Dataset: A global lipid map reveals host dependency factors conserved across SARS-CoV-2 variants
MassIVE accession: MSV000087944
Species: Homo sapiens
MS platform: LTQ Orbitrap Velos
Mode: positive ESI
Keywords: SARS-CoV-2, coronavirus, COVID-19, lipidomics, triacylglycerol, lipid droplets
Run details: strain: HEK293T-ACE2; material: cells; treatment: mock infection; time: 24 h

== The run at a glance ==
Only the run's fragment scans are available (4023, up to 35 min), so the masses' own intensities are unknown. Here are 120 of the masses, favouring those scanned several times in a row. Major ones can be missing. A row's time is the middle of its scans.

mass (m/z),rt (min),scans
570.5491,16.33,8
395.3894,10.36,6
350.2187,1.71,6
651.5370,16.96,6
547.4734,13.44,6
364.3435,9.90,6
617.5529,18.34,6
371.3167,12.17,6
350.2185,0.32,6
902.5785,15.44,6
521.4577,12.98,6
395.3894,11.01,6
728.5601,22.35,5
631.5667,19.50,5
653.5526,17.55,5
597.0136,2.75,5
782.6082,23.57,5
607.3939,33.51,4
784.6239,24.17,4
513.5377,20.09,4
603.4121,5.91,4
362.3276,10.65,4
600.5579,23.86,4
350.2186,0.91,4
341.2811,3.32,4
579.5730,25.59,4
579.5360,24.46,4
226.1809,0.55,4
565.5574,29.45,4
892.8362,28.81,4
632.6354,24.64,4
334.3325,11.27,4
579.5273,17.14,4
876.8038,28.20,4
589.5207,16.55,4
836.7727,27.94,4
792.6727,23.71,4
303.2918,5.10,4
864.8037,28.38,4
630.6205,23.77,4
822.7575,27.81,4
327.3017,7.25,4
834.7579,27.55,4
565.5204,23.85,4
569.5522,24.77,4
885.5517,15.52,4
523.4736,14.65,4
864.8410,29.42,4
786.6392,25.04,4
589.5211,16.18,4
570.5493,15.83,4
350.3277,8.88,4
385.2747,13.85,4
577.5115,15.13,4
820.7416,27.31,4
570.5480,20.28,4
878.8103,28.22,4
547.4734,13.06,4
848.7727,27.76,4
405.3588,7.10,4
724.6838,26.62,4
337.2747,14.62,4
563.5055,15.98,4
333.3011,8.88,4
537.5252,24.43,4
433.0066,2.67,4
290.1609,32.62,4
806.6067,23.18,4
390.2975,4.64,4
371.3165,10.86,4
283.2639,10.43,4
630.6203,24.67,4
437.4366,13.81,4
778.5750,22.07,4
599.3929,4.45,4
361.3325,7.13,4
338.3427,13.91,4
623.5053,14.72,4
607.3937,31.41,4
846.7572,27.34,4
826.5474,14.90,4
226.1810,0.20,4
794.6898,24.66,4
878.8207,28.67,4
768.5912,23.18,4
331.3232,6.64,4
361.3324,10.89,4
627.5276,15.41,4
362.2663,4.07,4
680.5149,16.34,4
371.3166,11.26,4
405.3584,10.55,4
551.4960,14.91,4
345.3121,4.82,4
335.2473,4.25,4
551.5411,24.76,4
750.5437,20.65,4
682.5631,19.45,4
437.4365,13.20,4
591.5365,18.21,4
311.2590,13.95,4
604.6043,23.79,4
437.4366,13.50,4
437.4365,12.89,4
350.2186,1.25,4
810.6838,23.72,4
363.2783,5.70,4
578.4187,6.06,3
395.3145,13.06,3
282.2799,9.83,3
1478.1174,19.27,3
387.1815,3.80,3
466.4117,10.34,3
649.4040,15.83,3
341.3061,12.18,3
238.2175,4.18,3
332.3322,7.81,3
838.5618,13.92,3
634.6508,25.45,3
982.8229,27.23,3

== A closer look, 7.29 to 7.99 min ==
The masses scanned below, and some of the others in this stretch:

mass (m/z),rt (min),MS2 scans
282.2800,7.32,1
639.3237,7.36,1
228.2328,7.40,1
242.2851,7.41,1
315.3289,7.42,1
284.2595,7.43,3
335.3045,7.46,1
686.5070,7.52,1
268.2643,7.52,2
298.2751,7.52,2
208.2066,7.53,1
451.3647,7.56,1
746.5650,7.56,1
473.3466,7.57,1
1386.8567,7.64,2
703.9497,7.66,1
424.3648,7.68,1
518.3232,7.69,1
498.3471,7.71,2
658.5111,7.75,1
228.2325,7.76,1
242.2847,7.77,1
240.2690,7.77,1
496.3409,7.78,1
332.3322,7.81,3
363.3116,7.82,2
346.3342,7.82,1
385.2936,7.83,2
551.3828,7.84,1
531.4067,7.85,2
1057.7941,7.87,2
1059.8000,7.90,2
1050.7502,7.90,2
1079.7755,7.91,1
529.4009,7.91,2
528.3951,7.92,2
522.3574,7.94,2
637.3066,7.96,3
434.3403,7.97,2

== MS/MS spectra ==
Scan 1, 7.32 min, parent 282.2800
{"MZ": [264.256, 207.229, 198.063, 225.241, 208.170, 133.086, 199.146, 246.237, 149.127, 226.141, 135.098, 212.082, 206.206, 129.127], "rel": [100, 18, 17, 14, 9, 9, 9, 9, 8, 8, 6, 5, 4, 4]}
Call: Ion formula probably C18H36NO+. Much of the strong signal is not assigned to this ion.

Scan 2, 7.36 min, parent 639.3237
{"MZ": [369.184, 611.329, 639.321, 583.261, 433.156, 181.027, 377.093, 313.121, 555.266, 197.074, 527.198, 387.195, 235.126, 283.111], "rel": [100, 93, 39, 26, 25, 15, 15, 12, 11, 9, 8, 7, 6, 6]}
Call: Mass differences fit CO to 611.329, C4H8 to 583.261.

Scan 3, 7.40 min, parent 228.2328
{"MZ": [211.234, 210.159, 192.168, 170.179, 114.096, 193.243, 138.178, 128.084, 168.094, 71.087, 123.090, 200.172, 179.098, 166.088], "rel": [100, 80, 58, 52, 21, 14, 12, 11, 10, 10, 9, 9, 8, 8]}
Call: Ion formula probably C14H30NO+. Much of the strong signal is not assigned to this ion.

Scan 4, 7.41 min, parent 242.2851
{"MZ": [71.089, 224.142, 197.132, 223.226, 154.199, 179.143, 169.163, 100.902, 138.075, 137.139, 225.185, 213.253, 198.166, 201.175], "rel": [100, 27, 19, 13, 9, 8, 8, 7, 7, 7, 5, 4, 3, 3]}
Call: Composition C16H36N+; not identified further. Much of the strong signal is not assigned to this ion.

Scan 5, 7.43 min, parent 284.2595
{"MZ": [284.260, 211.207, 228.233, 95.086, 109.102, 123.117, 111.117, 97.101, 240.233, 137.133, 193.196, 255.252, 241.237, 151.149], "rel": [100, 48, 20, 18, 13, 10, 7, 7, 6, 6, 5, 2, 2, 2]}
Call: Composition C17H34NO2+; not identified further.
Annotated peaks: 95.086: C7H11+; 97.101: C7H13+; 109.102: C8H13+; 111.117: C8H15+; 123.117: C9H15+; 137.133: C10H17+; 193.196: C14H25+ (loss of C3H9NO2); 211.207: C14H27O+ (loss of C3H7NO); 228.233: C14H30NO+ (loss of C3H4O); 240.233: C15H30NO+ (loss of C2H4O); 284.260: C17H34NO2+ precursor
Chance of each structure for C17H33NO2 [M+H]+: CCCCCCCCCCCCCC(=O)NCCC=O (in silico): 10%; not listed: 90%

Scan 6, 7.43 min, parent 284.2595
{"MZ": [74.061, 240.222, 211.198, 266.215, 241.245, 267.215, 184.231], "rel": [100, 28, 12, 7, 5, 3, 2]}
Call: Composition C17H34NO2+; not identified further.
Annotated peaks: 74.061: C3H8NO+

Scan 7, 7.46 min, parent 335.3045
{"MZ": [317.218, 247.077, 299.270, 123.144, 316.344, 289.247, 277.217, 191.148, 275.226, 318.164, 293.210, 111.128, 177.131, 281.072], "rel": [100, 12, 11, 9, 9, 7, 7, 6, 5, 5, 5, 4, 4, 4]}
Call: Ion formula probably C19H40N2NaO+. Another ion of the same compound would help confirm this. Much of the strong signal is not assigned to this ion.

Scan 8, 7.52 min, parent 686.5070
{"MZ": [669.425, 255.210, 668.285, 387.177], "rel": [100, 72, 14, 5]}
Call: Ion formula probably C34H72NO12+. This scan alone may not settle the call. Much of the strong signal is not assigned to this ion.

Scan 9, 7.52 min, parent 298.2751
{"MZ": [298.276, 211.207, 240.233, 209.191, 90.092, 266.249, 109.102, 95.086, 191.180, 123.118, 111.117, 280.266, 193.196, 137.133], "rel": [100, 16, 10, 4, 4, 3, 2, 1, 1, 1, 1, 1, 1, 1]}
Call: Composition C18H36NO2+; not identified further.
Annotated peaks: 90.092: C4H12NO+; 95.086: C7H11+; 109.102: C8H13+; 111.117: C8H15+; 123.118: C9H15+; 137.133: C10H17+; 193.196: C14H25+; 209.191: C14H25O+ (loss of C4H11NO); 211.207: C14H27O+ (loss of C4H9NO); 240.233: C15H30NO+ (loss of C3H6O); 266.249: C17H32NO+ (loss of CH4O); 280.266: C18H34NO+ (loss of H2O); 298.276: C18H36NO2+ precursor

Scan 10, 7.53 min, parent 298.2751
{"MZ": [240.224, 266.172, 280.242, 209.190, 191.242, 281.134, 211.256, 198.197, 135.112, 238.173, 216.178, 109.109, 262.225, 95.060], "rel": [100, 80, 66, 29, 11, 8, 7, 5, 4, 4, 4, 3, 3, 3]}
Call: Composition C18H36NO2+; not identified further. Much of the strong signal is not assigned to this ion.

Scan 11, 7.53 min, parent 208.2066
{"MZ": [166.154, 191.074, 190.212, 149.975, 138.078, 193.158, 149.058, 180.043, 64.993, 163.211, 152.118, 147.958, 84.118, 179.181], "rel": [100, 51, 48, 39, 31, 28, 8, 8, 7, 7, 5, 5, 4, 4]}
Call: Ion formula probably C14H26N+. This scan alone may not settle the call. Much of the strong signal is not assigned to this ion.

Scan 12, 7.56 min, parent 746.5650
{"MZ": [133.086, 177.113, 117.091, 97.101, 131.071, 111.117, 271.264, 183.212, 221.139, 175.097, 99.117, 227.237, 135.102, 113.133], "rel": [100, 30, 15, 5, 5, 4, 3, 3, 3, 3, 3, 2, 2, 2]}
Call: Tentatively CCCCCCCCCCCCCOCCOCCOCCOCCOCCOCCOCCOCCOCCOCCOCCOCCO or a related isomer (C37H76O13, [M+NH4]+). Class: Organooxygen compounds.
Annotated peaks: 97.101: C7H13+; 117.091: C6H13O2+; 131.071: C6H11O3+; 133.086: C6H13O3+; 177.113: C8H17O4+
Chance of each structure for C37H76O13 [M+NH4]+: CCCCCCCCCCCCCOCCOCCOCCOCCOCCOCCOCCOCCOCCOCCOCCOCCO: 35%; CC(C)CCCCCCCCCCOCCOCCOCCOCCOCCOCCOCCOCCOCCOCCOCCOCCO: 6%; not listed: 59%

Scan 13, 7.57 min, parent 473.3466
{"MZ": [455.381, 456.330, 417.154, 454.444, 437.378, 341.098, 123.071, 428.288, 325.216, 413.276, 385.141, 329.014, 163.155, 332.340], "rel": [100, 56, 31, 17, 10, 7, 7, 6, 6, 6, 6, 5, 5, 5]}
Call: Ion formula probably C24H50NaO7+. Another ion of the same compound would help confirm this. Much of the strong signal is not assigned to this ion.

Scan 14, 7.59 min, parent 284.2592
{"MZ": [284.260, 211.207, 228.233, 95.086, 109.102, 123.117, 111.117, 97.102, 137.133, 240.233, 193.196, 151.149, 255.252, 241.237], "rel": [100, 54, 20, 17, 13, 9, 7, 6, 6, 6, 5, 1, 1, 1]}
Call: Composition C17H34NO2+; not identified further.
Annotated peaks: 95.086: C7H11+; 97.102: C7H13+; 109.102: C8H13+; 111.117: C8H15+; 123.117: C9H15+; 137.133: C10H17+; 193.196: C14H25+ (loss of C3H9NO2); 211.207: C14H27O+ (loss of C3H7NO); 228.233: C14H30NO+ (loss of C3H4O); 240.233: C15H30NO+ (loss of C2H4O); 284.260: C17H34NO2+ precursor
Chance of each structure for C17H33NO2 [M+H]+: CCCCCCCCCCCCCC(=O)NCCC=O (in silico): 10%; not listed: 90%

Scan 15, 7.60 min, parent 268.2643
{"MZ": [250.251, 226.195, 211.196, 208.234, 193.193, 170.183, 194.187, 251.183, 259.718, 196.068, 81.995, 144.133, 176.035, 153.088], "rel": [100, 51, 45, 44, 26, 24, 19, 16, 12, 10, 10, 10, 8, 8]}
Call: Ion formula probably C17H34NO+. Much of the strong signal is not assigned to this ion.

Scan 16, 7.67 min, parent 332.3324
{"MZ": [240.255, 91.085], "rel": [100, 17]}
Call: Ion formula probably C23H42N+. Much of the strong signal is not assigned to this ion.

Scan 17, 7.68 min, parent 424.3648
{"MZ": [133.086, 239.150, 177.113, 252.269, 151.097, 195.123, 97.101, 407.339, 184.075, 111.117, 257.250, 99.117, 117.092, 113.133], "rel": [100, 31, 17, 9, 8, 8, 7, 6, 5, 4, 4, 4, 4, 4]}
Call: Likely Laureth-5, CCCCCCCCCCCCOCCOCCOCCOCCOCCO or a close isomer (C22H46O6, [M+NH4]+). Class: Organooxygen compounds.
Annotated peaks: 97.101: C7H13+; 99.117: C7H15+; 111.117: C8H15+; 117.092: C6H13O2+; 151.097: C6H15O4+; 195.123: C8H19O5+; 239.150: C10H23O6+; 407.339: C22H47O6+ (loss of NH3)

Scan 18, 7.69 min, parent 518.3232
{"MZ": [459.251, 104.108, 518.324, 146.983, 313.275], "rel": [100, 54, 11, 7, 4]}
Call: Probably LPC 16:0, C24H50NO7P, as [M+Na]+.
Annotated peaks: 104.108: C5H14NO+; 146.983: C2H5NaO4P+; 459.251: C21H41NaO7P+ (loss of C3H9N); 518.324: C24H50NNaO7P+ precursor

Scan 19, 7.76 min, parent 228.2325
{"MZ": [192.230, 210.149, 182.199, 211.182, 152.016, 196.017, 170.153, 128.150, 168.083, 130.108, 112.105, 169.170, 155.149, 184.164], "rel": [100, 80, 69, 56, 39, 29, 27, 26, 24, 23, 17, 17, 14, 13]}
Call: Ion formula probably C14H30NO+. This scan alone may not settle the call. Much of the strong signal is not assigned to this ion.

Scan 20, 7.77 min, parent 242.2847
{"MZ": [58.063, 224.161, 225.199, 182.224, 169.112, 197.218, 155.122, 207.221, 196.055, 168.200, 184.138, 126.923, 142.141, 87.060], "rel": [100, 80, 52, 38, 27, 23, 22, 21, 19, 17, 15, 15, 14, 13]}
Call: Ion formula probably C16H36N+. Much of the strong signal is not assigned to this ion.

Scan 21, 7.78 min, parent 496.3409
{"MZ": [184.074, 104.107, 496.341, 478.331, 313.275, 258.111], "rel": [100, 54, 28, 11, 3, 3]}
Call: lysophosphatidylcholine; LPC 16:0; C24H50NO7P; [M+H]+.
Annotated peaks: 104.107: C5H14NO+; 184.074: C5H15NO4P+; 478.331: C24H49NO6P+ (loss of H2O); 496.341: C24H51NO7P+ precursor

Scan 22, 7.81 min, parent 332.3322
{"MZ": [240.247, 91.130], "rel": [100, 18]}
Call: Ion formula probably C23H42N+. Much of the strong signal is not assigned to this ion.

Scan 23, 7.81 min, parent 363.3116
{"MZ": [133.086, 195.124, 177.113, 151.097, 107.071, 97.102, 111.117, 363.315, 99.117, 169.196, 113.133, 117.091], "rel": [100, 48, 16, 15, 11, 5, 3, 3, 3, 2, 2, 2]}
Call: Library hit: 3,6,9,12-Tetraoxatetracosan-1-ol; C20H42O5; [M+H]+; CCCCCCCCCCCCOCCOCCOCCOCCO. Branching and double-bond position are not determined by this spectrum.
Annotated peaks: 151.097: C6H15O4+; 169.196: C12H25+; 195.124: C8H19O5+; 363.315: C20H43O5+ precursor

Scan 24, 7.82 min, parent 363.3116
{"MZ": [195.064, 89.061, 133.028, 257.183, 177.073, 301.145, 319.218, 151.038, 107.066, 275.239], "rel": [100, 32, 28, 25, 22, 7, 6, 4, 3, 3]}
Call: Composition C20H43O5+; not identified further. This scan alone may not settle the call.

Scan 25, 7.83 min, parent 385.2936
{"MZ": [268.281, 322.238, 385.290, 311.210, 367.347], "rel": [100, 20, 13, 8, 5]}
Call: Appears at about the same time as scan 23, and the two masses fit one molecule, C20H42O5, as [M+H]+ there and [M+Na]+ here. So this ion is probably C20H42NaO5+.

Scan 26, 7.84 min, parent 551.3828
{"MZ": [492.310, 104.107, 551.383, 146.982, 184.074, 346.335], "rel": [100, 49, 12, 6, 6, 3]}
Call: Ion formula probably C32H52N2NaO4+. Another ion of the same compound would help confirm this.
Annotated peaks: 104.107: C5H14NO+; 492.310: C29H43NNaO4+ (loss of C3H9N); 551.383: C32H52N2NaO4+ precursor

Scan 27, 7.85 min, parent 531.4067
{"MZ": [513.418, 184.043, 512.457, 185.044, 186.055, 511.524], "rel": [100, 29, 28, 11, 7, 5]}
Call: Ion formula probably C33H55O5+. This scan alone may not settle the call. Much of the strong signal is not assigned to this ion.

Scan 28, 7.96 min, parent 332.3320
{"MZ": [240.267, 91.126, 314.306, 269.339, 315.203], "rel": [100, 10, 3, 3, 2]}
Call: Composition C23H42N+; not identified further.

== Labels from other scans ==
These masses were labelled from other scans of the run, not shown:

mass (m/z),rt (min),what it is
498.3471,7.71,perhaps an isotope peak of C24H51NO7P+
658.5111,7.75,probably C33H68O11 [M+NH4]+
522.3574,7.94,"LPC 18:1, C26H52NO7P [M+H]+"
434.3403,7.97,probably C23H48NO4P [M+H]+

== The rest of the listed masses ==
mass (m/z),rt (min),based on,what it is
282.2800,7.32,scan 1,tentatively C18H36NO+ (the spectrum may be mixed)
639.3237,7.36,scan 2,unknown
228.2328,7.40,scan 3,tentatively C14H30NO+ (the spectrum may be mixed)
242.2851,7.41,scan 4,probably C16H36N+ (the spectrum may be mixed)
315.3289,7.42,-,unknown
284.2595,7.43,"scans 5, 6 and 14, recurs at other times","C17H34NO2+ (perhaps background, or a peak's tail)"
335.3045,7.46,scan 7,tentatively C19H40N2NaO+ (the spectrum may be mixed)
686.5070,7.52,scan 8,tentatively C34H72NO12+ (the spectrum may be mixed)
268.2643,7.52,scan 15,tentatively C17H34NO+ (the spectrum may be mixed)
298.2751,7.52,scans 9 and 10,C18H36NO2+
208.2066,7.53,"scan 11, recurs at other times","tentatively C14H26N+ (the spectrum may be mixed) (perhaps background, or a peak's tail)"
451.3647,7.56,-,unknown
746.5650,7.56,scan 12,"tentatively CCCCCCCCCCCCCOCCOCCOCCOCCOCCOCCOCCOCCOCCOCCOCCOCCO or an isomer, C37H76O13 [M+NH4]+, usually a lab contaminant"
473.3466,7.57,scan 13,tentatively C24H50NaO7+ (the spectrum may be mixed)
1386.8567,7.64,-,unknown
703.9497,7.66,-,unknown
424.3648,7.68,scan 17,"likely Laureth-5 or an isomer, C22H46O6 [M+NH4]+, usually a lab contaminant"
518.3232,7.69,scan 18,"likely LPC 16:0, C24H50NO7P [M+Na]+"
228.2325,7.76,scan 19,tentatively C14H30NO+ (the spectrum may be mixed)
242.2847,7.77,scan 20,tentatively C16H36N+ (the spectrum may be mixed)
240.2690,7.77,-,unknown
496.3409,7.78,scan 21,"LPC 16:0, C24H50NO7P [M+H]+"
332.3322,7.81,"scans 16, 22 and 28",tentatively C23H42N+ (the spectrum may be mixed)
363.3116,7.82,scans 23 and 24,"putatively 3,6,9,12-Tetraoxatetracosan-1-ol or an isomer, C20H42O5 [M+H]+, usually a lab contaminant"
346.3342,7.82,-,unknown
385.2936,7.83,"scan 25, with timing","probably [M+Na]+ of the molecule that gives 363.3116 (putatively 3,6,9,12-Tetraoxatetracosan-1-ol or an isomer), usually a lab contaminant"
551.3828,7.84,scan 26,tentatively C32H52N2NaO4+
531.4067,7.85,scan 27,tentatively C33H55O5+ (the spectrum may be mixed)
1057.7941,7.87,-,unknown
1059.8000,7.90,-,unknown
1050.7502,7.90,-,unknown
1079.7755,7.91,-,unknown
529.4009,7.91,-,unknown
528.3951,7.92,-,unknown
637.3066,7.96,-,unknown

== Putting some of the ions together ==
- At 7.82 min, 2 masses probably come from one molecule, putatively 3,6,9,12-Tetraoxatetracosan-1-ol or an isomer (C20H42O5), usually a lab contaminant: 363.3116 [M+H]+ and 385.2936 [M+Na]+.